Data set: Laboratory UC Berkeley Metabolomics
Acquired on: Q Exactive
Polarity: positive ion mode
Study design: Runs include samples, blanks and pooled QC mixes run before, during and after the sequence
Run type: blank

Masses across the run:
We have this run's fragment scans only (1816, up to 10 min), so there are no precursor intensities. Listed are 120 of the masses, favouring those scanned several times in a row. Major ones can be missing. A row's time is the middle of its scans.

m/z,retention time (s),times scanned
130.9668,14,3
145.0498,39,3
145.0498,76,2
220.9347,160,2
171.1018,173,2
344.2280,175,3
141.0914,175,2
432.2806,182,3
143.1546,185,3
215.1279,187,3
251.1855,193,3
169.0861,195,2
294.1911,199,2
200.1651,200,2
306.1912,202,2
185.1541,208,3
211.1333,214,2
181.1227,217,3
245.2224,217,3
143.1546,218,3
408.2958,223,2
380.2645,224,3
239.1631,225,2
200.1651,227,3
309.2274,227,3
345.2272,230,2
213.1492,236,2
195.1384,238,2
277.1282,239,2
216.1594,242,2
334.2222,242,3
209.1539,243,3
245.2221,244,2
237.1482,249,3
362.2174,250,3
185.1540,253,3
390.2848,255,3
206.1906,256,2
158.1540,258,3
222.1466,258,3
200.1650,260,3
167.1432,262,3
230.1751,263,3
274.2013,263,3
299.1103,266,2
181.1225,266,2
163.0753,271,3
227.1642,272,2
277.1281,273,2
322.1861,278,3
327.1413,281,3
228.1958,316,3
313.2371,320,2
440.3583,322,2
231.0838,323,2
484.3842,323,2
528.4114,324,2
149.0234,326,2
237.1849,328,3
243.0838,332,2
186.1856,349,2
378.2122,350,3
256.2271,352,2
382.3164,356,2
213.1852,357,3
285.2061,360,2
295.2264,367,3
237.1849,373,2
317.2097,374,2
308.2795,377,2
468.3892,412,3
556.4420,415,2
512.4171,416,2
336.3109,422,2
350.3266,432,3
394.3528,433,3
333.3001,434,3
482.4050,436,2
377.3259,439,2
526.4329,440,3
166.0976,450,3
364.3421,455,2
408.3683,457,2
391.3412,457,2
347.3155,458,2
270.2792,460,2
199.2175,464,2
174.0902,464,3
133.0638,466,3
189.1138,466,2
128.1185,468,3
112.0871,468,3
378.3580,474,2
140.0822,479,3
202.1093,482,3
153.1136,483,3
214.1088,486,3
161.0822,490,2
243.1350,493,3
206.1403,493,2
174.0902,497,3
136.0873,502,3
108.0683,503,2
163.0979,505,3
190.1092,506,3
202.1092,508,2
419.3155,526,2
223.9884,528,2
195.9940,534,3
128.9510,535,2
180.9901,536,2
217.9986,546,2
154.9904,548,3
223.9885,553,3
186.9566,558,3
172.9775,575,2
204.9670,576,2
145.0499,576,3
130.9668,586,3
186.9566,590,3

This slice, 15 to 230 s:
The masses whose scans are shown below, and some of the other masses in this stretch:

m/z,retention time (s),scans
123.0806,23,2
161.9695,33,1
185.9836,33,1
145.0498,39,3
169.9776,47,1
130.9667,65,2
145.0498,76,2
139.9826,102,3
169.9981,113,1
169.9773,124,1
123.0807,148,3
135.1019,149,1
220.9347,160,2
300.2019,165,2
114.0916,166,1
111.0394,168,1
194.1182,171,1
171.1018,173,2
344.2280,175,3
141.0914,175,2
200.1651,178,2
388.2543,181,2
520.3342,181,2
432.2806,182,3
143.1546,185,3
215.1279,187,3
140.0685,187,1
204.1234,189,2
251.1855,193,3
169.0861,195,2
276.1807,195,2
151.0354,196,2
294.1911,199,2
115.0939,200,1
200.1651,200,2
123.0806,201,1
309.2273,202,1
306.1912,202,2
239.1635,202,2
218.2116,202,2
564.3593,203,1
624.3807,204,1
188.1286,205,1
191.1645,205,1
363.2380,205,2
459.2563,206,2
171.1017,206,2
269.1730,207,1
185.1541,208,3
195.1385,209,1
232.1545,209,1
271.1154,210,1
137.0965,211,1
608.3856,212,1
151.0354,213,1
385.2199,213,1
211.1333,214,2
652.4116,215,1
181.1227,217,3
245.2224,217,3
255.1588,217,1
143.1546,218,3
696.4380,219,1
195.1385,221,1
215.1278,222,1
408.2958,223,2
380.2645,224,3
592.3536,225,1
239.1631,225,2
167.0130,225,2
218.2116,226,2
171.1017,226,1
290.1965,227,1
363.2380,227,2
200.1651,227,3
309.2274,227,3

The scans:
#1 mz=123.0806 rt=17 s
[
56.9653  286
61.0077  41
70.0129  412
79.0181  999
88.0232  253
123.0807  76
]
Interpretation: Likely formula C8H10O ([M+H]+, ion C8H11O+). (p = 0.97).
Peak assignments: 123.0807 = C8H11O+ precursor | 79.0181 = C5H3O+ loss of C3H8

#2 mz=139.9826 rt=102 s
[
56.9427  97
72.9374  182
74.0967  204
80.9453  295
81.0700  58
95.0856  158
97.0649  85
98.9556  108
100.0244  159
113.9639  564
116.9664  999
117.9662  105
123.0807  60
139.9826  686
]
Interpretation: Reads as inorganic or metal-containing ion. (p = 0.80)

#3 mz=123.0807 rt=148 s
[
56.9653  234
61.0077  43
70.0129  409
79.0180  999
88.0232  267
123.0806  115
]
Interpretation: Likely formula C8H10O ([M+H]+, ion C8H11O+). (p = 0.97).
Peak assignments: 123.0806 = C8H11O+ precursor | 79.0180 = C5H3O+ loss of C3H8

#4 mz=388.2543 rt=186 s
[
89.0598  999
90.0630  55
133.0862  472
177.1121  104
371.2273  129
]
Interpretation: C16H34O9, seen as [M+NH4]+; assigned to Octaethylene glycol, OCCOCCOCCOCCOCCOCCOCCOCCO. (p = 0.90).
Possible structures for C16H34O9 [M+NH4]+ (probability): Octaethylene glycol, OCCOCCOCCOCCOCCOCCOCCOCCO: 90% | other: 10%
Peak assignments: 371.2273 = C16H35O9+ loss of NH3 | 177.1121 = C8H17O4+ (*CCOCCOCCOCCO) | 133.0862 = C6H13O3+ (*CCOCCOCCO) | 89.0598 = C4H9O2+ (*CCOCCO)

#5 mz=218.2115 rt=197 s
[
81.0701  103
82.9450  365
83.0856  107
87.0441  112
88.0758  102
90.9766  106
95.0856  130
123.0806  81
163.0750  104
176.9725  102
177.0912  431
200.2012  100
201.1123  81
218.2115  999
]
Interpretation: Tentative composition C12H28NO2+. The call may need more than this one scan.

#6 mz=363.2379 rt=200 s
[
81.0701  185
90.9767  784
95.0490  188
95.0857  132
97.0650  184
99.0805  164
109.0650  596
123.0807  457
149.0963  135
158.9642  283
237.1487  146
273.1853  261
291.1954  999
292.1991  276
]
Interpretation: Likely formula C18H34O7 ([M+H]+, ion C18H35O7+). (p = 0.79).
Peak assignments: 291.1954 = C18H27O3+ | 273.1853 = C18H25O2+ | 149.0963 = C10H13O+ | 123.0807 = C8H11O+ | 109.0650 = C7H9O+ | 99.0805 = C6H11O+ | 97.0650 = C6H9O+ | 95.0857 = C7H11+ | 95.0490 = C6H7O+ | 81.0701 = C6H9+

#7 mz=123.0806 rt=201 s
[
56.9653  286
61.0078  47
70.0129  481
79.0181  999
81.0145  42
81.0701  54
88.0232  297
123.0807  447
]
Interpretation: Likely formula C8H10O ([M+H]+, ion C8H11O+).

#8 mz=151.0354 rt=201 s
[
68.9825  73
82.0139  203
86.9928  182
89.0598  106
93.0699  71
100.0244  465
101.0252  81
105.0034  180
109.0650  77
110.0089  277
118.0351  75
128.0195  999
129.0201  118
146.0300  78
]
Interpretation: Reads as magnesium adduct ion (MgC5H7N2O2+). (p = 0.79)

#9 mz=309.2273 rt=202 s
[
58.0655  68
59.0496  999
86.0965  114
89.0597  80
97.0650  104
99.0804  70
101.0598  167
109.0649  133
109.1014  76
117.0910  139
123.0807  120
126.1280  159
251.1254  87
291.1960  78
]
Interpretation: Low-mass fragments fit 126.1280 C8H16N+, 117.0910 C6H13O2+, 109.1014 C8H13+, 109.0649 C7H9O+, 101.0598 C5H9O2+, 99.0804 C6H11O+, 97.0650 C6H9O+, 89.0597 C4H9O2+, 86.0965 C5H12N+, 59.0496 C3H7O+, 58.0655 C3H8N+. No formula scored well. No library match.

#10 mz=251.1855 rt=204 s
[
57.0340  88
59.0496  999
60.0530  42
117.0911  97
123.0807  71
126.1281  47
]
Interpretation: Likely formula C12H26O5 ([M+H]+, ion C12H27O5+). (p = 0.95).
Possible structures for C12H26O5 [M+H]+ (probability): Tetrapropylene glycol, CC(O)COC(C)COC(C)COC(C)CO: 48% | CC(O)COCC(C)OC(C)COCC(C)O: 5% | 1-[2-[2-(2-hydroxypropoxy)propoxy]propoxy]propan-2-ol, CC(O)COCC(C)OCC(C)OCC(C)O: 4% | CC(O)COC(C)COCC(C)OCC(C)O: 4% | other: 39%
Peak assignments: 123.0807 = C8H11O+ | 117.0911 = C6H13O2+ | 59.0496 = C3H7O+ | 57.0340 = C3H5O+

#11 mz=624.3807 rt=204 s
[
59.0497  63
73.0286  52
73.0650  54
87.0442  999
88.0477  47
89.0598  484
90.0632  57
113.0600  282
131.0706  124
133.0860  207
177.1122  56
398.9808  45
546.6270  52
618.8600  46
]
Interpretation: Low-mass fragments fit 133.0860 C6H13O3+, 131.0706 C6H11O3+, 113.0600 C6H9O2+, 89.0598 C4H9O2+, 87.0442 C4H7O2+, 73.0650 C4H9O+, 73.0286 C3H5O2+, 59.0497 C3H7O+. No formula scored well. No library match.

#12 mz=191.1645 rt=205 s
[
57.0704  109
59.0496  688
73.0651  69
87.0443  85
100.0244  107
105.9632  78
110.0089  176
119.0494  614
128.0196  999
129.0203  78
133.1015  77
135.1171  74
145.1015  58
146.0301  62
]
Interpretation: Tentative composition C10H23O3+. The call may need more than this one scan. Some main peaks are unassigned, so the spectrum may be mixed.

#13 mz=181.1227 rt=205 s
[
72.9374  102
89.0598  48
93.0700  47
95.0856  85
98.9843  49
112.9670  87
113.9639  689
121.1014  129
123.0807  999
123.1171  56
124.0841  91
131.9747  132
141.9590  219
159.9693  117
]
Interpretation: Tentative composition C11H17O2+. The call may need more than this one scan. Some main peaks are unassigned, so the spectrum may be mixed.

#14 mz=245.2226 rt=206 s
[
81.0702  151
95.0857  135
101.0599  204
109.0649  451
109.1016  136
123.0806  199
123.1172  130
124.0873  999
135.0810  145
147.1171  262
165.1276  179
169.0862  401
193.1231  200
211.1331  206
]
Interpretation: Low-mass fragments fit 123.1172 C9H15+, 109.1016 C8H13+, 101.0599 C5H9O2+, 95.0857 C7H11+, 81.0702 C6H9+. No formula scored well. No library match.

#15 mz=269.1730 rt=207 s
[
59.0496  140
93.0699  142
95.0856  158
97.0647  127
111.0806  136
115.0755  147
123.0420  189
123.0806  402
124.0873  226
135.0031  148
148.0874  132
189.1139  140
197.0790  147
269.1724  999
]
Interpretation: Low-mass fragments fit 148.0874 C8H10N3+, 124.0873 C6H10N3+, 123.0806 C8H11O+, 115.0755 C6H11O2+, 111.0806 C7H11O+, 97.0647 C6H9O+, 95.0856 C7H11+, 93.0699 C7H9+, 59.0496 C3H7O+. No formula scored well. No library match.

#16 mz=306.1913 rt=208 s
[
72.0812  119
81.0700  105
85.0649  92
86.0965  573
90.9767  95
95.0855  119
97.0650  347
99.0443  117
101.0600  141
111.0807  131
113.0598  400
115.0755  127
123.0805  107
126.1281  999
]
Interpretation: Composition C14H28NO6+; not identified further. (p = 0.99).
Peak assignments: 123.0805 = C8H11O+ | 115.0755 = C6H11O2+ | 113.0598 = C6H9O2+ | 111.0807 = C7H11O+ | 101.0600 = C5H9O2+ | 99.0443 = C5H7O2+ | 97.0650 = C6H9O+ | 95.0855 = C7H11+ | 85.0649 = C5H9O+ | 81.0700 = C6H9+

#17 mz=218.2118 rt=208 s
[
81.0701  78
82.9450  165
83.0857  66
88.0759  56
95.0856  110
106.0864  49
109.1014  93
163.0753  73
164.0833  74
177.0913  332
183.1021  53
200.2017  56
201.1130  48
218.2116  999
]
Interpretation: Tentative composition C12H28NO2+. The call may need more than this one scan.

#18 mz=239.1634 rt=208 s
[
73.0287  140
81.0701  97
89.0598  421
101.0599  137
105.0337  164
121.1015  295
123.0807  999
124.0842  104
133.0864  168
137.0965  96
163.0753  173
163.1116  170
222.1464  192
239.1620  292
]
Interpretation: Likely formula C14H22O3 ([M+H]+, ion C14H23O3+). (p = 0.80).
Peak assignments: 239.1620 = C14H23O3+ precursor | 163.1116 = C11H15O+ loss of C3H8O2 | 137.0965 = C9H13O+ | 123.0807 = C8H11O+ | 121.1015 = C9H13+ | 105.0337 = C7H5O+ | 101.0599 = C5H9O2+ | 81.0701 = C6H9+ | 73.0287 = C3H5O2+

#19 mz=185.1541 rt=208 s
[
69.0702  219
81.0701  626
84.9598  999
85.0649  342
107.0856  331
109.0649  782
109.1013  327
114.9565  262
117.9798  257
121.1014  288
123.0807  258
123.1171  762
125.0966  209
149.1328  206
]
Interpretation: Likely formula C11H20O2 ([M+H]+, ion C11H21O2+). (p = 0.91).
Possible structures for C11H20O2 [M+H]+ (probability): undecane-2,9-dione, CCC(=O)CCCCCCC(C)=O: 10% | CCC(=O)C1(C)CC(O)CC1(C)C: 4% | other: 86%
Peak assignments: 149.1328 = C11H17+ loss of 2 H2O | 125.0966 = C8H13O+ loss of C3H8O | 123.1171 = C9H15+ loss of C2H6O2 | 123.0807 = C8H11O+ | 121.1014 = C9H13+ | 109.1013 = C8H13+ loss of C3H8O2 | 107.0856 = C8H11+ | 85.0649 = C5H9O+ | 81.0701 = C6H9+ | 69.0702 = C5H9+

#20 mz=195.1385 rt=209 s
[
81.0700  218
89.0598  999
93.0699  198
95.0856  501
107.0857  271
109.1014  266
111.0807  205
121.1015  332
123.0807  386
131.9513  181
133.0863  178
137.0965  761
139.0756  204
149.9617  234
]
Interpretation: Likely formula C12H18O2 ([M+H]+, ion C12H19O2+). (p = 0.86).
Peak assignments: 139.0756 = C8H11O2+ loss of C4H8 | 137.0965 = C9H13O+ loss of C3H6O | 123.0807 = C8H11O+ loss of C4H8O | 121.1015 = C9H13+ loss of C3H6O2 | 111.0807 = C7H11O+ loss of C5H8O | 109.1014 = C8H13+ loss of C4H6O2 | 107.0857 = C8H11+ loss of C4H8O2 | 95.0856 = C7H11+ | 93.0699 = C7H9+ | 81.0700 = C6H9+

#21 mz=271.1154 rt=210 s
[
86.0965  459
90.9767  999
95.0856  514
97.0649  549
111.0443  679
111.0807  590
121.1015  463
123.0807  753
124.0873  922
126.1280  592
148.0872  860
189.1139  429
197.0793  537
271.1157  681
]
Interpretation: Low-mass fragments fit 148.0872 C8H10N3+, 124.0873 C6H10N3+, 121.1015 C9H13+, 111.0807 C7H11O+, 97.0649 C6H9O+, 95.0856 C7H11+, 86.0965 C5H12N+. No formula scored well. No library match.

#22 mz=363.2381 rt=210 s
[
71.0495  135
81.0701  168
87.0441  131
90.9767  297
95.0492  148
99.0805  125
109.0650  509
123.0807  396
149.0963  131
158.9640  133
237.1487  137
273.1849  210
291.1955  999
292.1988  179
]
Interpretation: Likely formula C18H34O7 ([M+H]+, ion C18H35O7+). (p = 0.79).
Peak assignments: 291.1955 = C18H27O3+ | 273.1849 = C18H25O2+ | 149.0963 = C10H13O+ | 123.0807 = C8H11O+ | 109.0650 = C7H9O+ | 99.0805 = C6H11O+ | 95.0492 = C6H7O+ | 87.0441 = C4H7O2+ | 81.0701 = C6H9+ | 71.0495 = C4H7O+

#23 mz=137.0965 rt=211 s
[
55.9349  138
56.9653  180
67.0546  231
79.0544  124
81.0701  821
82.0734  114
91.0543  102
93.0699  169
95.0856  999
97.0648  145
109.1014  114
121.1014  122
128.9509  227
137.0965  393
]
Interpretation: Likely formula C9H12O ([M+H]+, ion C9H13O+). (p = 0.81).
Peak assignments: 137.0965 = C9H13O+ precursor | 109.1014 = C8H13+ loss of CO | 97.0648 = C6H9O+ loss of C3H4 | 95.0856 = C7H11+ loss of C2H2O | 93.0699 = C7H9+ loss of C2H4O | 91.0543 = C7H7+ loss of C2H6O | 81.0701 = C6H9+ loss of C3H4O | 79.0544 = C6H7+ loss of C3H6O | 67.0546 = C5H7+ loss of C4H6O

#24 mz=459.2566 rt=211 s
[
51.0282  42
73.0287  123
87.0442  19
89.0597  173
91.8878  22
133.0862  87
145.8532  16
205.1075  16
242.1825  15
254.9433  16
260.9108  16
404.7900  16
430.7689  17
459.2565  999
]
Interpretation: Low-mass fragments fit 133.0862 C6H13O3+, 89.0597 C4H9O2+, 87.0442 C4H7O2+, 73.0287 C3H5O2+. Formula candidates: C21H40NaO9+, score 0.29. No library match.

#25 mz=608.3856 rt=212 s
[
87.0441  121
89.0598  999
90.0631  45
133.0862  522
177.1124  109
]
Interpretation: Level 3: C26H54O14 | [M+NH4]+ | HO-PEG13-OH or isomer | OCCOCCOCCOCCOCCOCCOCCOCCOCCOCCOCCOCCOCCO.
Peak assignments: 177.1124 = C8H17O4+ | 133.0862 = C6H13O3+ | 89.0598 = C4H9O2+ | 87.0441 = C4H7O2+

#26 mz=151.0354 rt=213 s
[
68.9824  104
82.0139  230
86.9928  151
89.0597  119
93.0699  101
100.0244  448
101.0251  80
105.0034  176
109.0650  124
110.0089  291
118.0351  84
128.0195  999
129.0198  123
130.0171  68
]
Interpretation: Reads as magnesium adduct ion (MgC5H7N2O2+). (p = 0.79)

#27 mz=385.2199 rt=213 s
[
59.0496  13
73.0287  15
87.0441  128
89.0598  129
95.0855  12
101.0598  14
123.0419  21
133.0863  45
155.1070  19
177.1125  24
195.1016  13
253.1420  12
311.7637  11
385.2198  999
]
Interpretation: Likely formula C18H34O7 ([M+Na]+, ion C18H34NaO7+). This ion alone may not settle the call. (p = 0.87).
Peak assignments: 385.2198 = C18H34NaO7+ precursor | 253.1420 = C12H22NaO4+ | 195.1016 = C11H15O3+ | 177.1125 = C8H17O4+ | 155.1070 = C9H15O2+ | 133.0863 = C6H13O3+ | 123.0419 = C5H8NaO2+ | 101.0598 = C5H9O2+ | 95.0855 = C7H11+ | 89.0598 = C4H9O2+ | 87.0441 = C4H7O2+ | 73.0287 = C3H5O2+ | 59.0496 = C3H7O+

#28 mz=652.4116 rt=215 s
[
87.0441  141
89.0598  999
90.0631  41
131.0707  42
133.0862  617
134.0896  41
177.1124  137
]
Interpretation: Tentative: HO-PEG14-OH (C28H58O15, [M+NH4]+), OCCOCCOCCOCCOCCOCCOCCOCCOCCOCCOCCOCCOCCOCCO, or a close isomer.
Peak assignments: 177.1124 = C8H17O4+ | 133.0862 = C6H13O3+ | 131.0707 = C6H11O3+ | 89.0598 = C4H9O2+ | 87.0441 = C4H7O2+

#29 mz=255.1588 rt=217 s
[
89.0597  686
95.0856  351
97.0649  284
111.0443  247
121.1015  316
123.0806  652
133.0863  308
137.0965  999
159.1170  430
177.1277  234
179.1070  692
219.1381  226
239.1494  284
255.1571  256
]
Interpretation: Composition C14H23O4+; not identified further. (p = 1.00).
Peak assignments: 255.1571 = C14H23O4+ precursor | 219.1381 = C14H19O2+ loss of 2 H2O | 179.1070 = C11H15O2+ loss of C3H8O2 | 177.1277 = C12H17O+ loss of C2H6O3 | 159.1170 = C12H15+ | 137.0965 = C9H13O+ | 123.0806 = C8H11O+ | 121.1015 = C9H13+ | 111.0443 = C6H7O2+ | 97.0649 = C6H9O+ | 95.0856 = C7H11+

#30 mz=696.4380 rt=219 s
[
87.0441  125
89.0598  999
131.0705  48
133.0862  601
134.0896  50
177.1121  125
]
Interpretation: Likely HO-PEG15-OH, OCCOCCOCCOCCOCCOCCOCCOCCOCCOCCOCCOCCOCCOCCOCCO (C30H62O16, [M+NH4]+). (p = 0.89). Class: Organooxygen compounds.
Possible structures for C30H62O16 [M+NH4]+ (probability): HO-PEG15-OH, OCCOCCOCCOCCOCCOCCOCCOCCOCCOCCOCCOCCOCCOCCOCCO: 89% | other: 11%
Peak assignments: 177.1121 = C8H17O4+ (*CCOCCOCCOCCO) | 133.0862 = C6H13O3+ (*CCOCCOCCO) | 131.0705 = C6H11O3+ | 89.0598 = C4H9O2+ (*CCOCCO) | 87.0441 = C4H7O2+

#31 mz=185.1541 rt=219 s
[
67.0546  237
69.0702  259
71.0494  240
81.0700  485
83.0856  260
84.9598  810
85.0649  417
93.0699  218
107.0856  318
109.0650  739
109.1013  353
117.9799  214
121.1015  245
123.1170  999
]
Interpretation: Likely formula C11H20O2 ([M+H]+, ion C11H21O2+). (p = 0.93).
Possible structures for C11H20O2 [M+H]+ (probability): undecane-2,9-dione, CCC(=O)CCCCCCC(C)=O: 10% | CCC(=O)C1(C)CC(O)CC1(C)C: 4% | other: 86%
Peak assignments: 123.1170 = C9H15+ loss of C2H6O2 | 121.1015 = C9H13+ | 109.1013 = C8H13+ loss of C3H8O2 | 107.0856 = C8H11+ | 93.0699 = C7H9+ | 85.0649 = C5H9O+ | 83.0856 = C6H11+ | 81.0700 = C6H9+ | 71.0494 = C4H7O+ | 69.0702 = C5H9+ | 67.0546 = C5H7+

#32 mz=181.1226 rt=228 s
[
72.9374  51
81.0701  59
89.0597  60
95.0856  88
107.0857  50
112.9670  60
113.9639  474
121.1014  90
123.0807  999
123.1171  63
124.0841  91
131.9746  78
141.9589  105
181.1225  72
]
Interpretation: Tentative composition C11H17O2+. The call may need more than this one scan. (p = 0.74).
Possible structures for C11H16O2 [M+H]+ (probability): Dihydroactinidiolide, CC1(C)CCCC2(C)OC(=O)C=C12: 36% | other: 64%
Peak assignments: 181.1225 = C11H17O2+ precursor | 123.1171 = C9H15+ loss of C2H2O2 | 123.0807 = C8H11O+ loss of C3H6O | 121.1014 = C9H13+ loss of C2H4O2 | 107.0857 = C8H11+ loss of C3H6O2 | 95.0856 = C7H11+ loss of C4H6O2 | 81.0701 = C6H9+

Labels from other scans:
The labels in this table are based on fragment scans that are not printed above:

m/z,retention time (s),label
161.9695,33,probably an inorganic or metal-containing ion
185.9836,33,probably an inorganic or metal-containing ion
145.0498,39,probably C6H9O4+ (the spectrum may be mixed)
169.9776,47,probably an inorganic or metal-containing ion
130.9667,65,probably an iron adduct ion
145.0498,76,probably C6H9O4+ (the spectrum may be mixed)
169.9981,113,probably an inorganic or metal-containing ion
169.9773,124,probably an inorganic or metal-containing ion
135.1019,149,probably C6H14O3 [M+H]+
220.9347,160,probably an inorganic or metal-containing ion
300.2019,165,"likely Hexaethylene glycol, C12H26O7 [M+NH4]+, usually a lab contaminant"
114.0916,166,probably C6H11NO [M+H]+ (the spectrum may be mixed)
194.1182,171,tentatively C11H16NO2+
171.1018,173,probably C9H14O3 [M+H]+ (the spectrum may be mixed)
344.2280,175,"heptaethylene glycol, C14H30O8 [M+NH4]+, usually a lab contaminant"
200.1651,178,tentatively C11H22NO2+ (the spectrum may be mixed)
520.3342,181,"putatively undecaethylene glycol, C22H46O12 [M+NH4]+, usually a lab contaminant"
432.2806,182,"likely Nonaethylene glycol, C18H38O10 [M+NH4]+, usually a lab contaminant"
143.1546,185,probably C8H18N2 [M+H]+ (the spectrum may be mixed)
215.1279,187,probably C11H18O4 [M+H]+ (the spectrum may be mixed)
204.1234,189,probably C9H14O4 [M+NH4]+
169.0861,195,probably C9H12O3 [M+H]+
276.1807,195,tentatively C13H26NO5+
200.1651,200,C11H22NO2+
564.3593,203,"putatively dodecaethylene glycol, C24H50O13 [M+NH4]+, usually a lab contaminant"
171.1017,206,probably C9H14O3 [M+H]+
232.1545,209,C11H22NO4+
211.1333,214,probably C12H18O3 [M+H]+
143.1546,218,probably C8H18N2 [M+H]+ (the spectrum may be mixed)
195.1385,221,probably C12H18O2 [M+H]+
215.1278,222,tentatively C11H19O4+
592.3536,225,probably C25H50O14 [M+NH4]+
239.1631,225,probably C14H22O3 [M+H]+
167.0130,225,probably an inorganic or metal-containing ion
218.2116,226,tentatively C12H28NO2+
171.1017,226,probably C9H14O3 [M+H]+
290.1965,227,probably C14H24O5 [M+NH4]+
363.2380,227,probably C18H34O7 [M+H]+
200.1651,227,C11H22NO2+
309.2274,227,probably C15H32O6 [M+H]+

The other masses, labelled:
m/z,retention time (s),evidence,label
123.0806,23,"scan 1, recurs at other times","probably C8H10O [M+H]+ (perhaps background, or a peak's tail)"
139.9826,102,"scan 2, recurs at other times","probably an inorganic or metal-containing ion (perhaps background, or a peak's tail)"
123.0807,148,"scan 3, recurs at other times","probably C8H10O [M+H]+ (perhaps background, or a peak's tail)"
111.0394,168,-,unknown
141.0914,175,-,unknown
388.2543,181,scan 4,"Octaethylene glycol, C16H34O9 [M+NH4]+, usually a lab contaminant"
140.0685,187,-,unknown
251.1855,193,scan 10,probably C12H26O5 [M+H]+
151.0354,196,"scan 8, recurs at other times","probably a magnesium adduct ion (perhaps background, or a peak's tail)"
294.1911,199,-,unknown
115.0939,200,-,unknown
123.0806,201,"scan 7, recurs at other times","probably C8H10O [M+H]+ (perhaps background, or a peak's tail)"
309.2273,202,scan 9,unknown
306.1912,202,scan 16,C14H28NO6+
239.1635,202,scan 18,probably C14H22O3 [M+H]+
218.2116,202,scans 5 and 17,tentatively C12H28NO2+
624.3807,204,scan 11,unknown
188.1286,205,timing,probably [M+NH4]+ of the molecule that gives 171.1017 (C9H14O3)
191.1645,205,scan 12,tentatively C10H23O3+ (the spectrum may be mixed)
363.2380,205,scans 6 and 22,probably C18H34O7 [M+H]+
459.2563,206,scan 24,unknown
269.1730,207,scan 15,unknown
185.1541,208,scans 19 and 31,probably C11H20O2 [M+H]+
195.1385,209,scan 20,probably C12H18O2 [M+H]+
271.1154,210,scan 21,unknown
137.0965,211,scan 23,probably C9H12O [M+H]+
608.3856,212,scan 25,"tentatively HO-PEG13-OH or an isomer, C26H54O14 [M+NH4]+, usually a lab contaminant"
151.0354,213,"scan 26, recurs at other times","probably a magnesium adduct ion (perhaps background, or a peak's tail)"
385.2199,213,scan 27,probably C18H34O7 [M+Na]+
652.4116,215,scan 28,"tentatively HO-PEG14-OH or an isomer, C28H58O15 [M+NH4]+, usually a lab contaminant"
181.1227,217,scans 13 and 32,tentatively C11H17O2+ (the spectrum may be mixed)
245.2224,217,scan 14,unknown
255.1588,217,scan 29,C14H23O4+
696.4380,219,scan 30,"likely HO-PEG15-OH, C30H62O16 [M+NH4]+, usually a lab contaminant"
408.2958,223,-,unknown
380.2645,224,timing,probably [M+NH4]+ of the molecule that gives 363.2380 (C18H34O7)

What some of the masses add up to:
- At 206 s, 2 masses probably come from one molecule, C9H14O3: 171.1017 [M+H]+ and 188.1286 [M+NH4]+.
- At 227 s, 2 masses probably come from one molecule, C18H34O7: 363.2380 [M+H]+ and 380.2645 [M+NH4]+.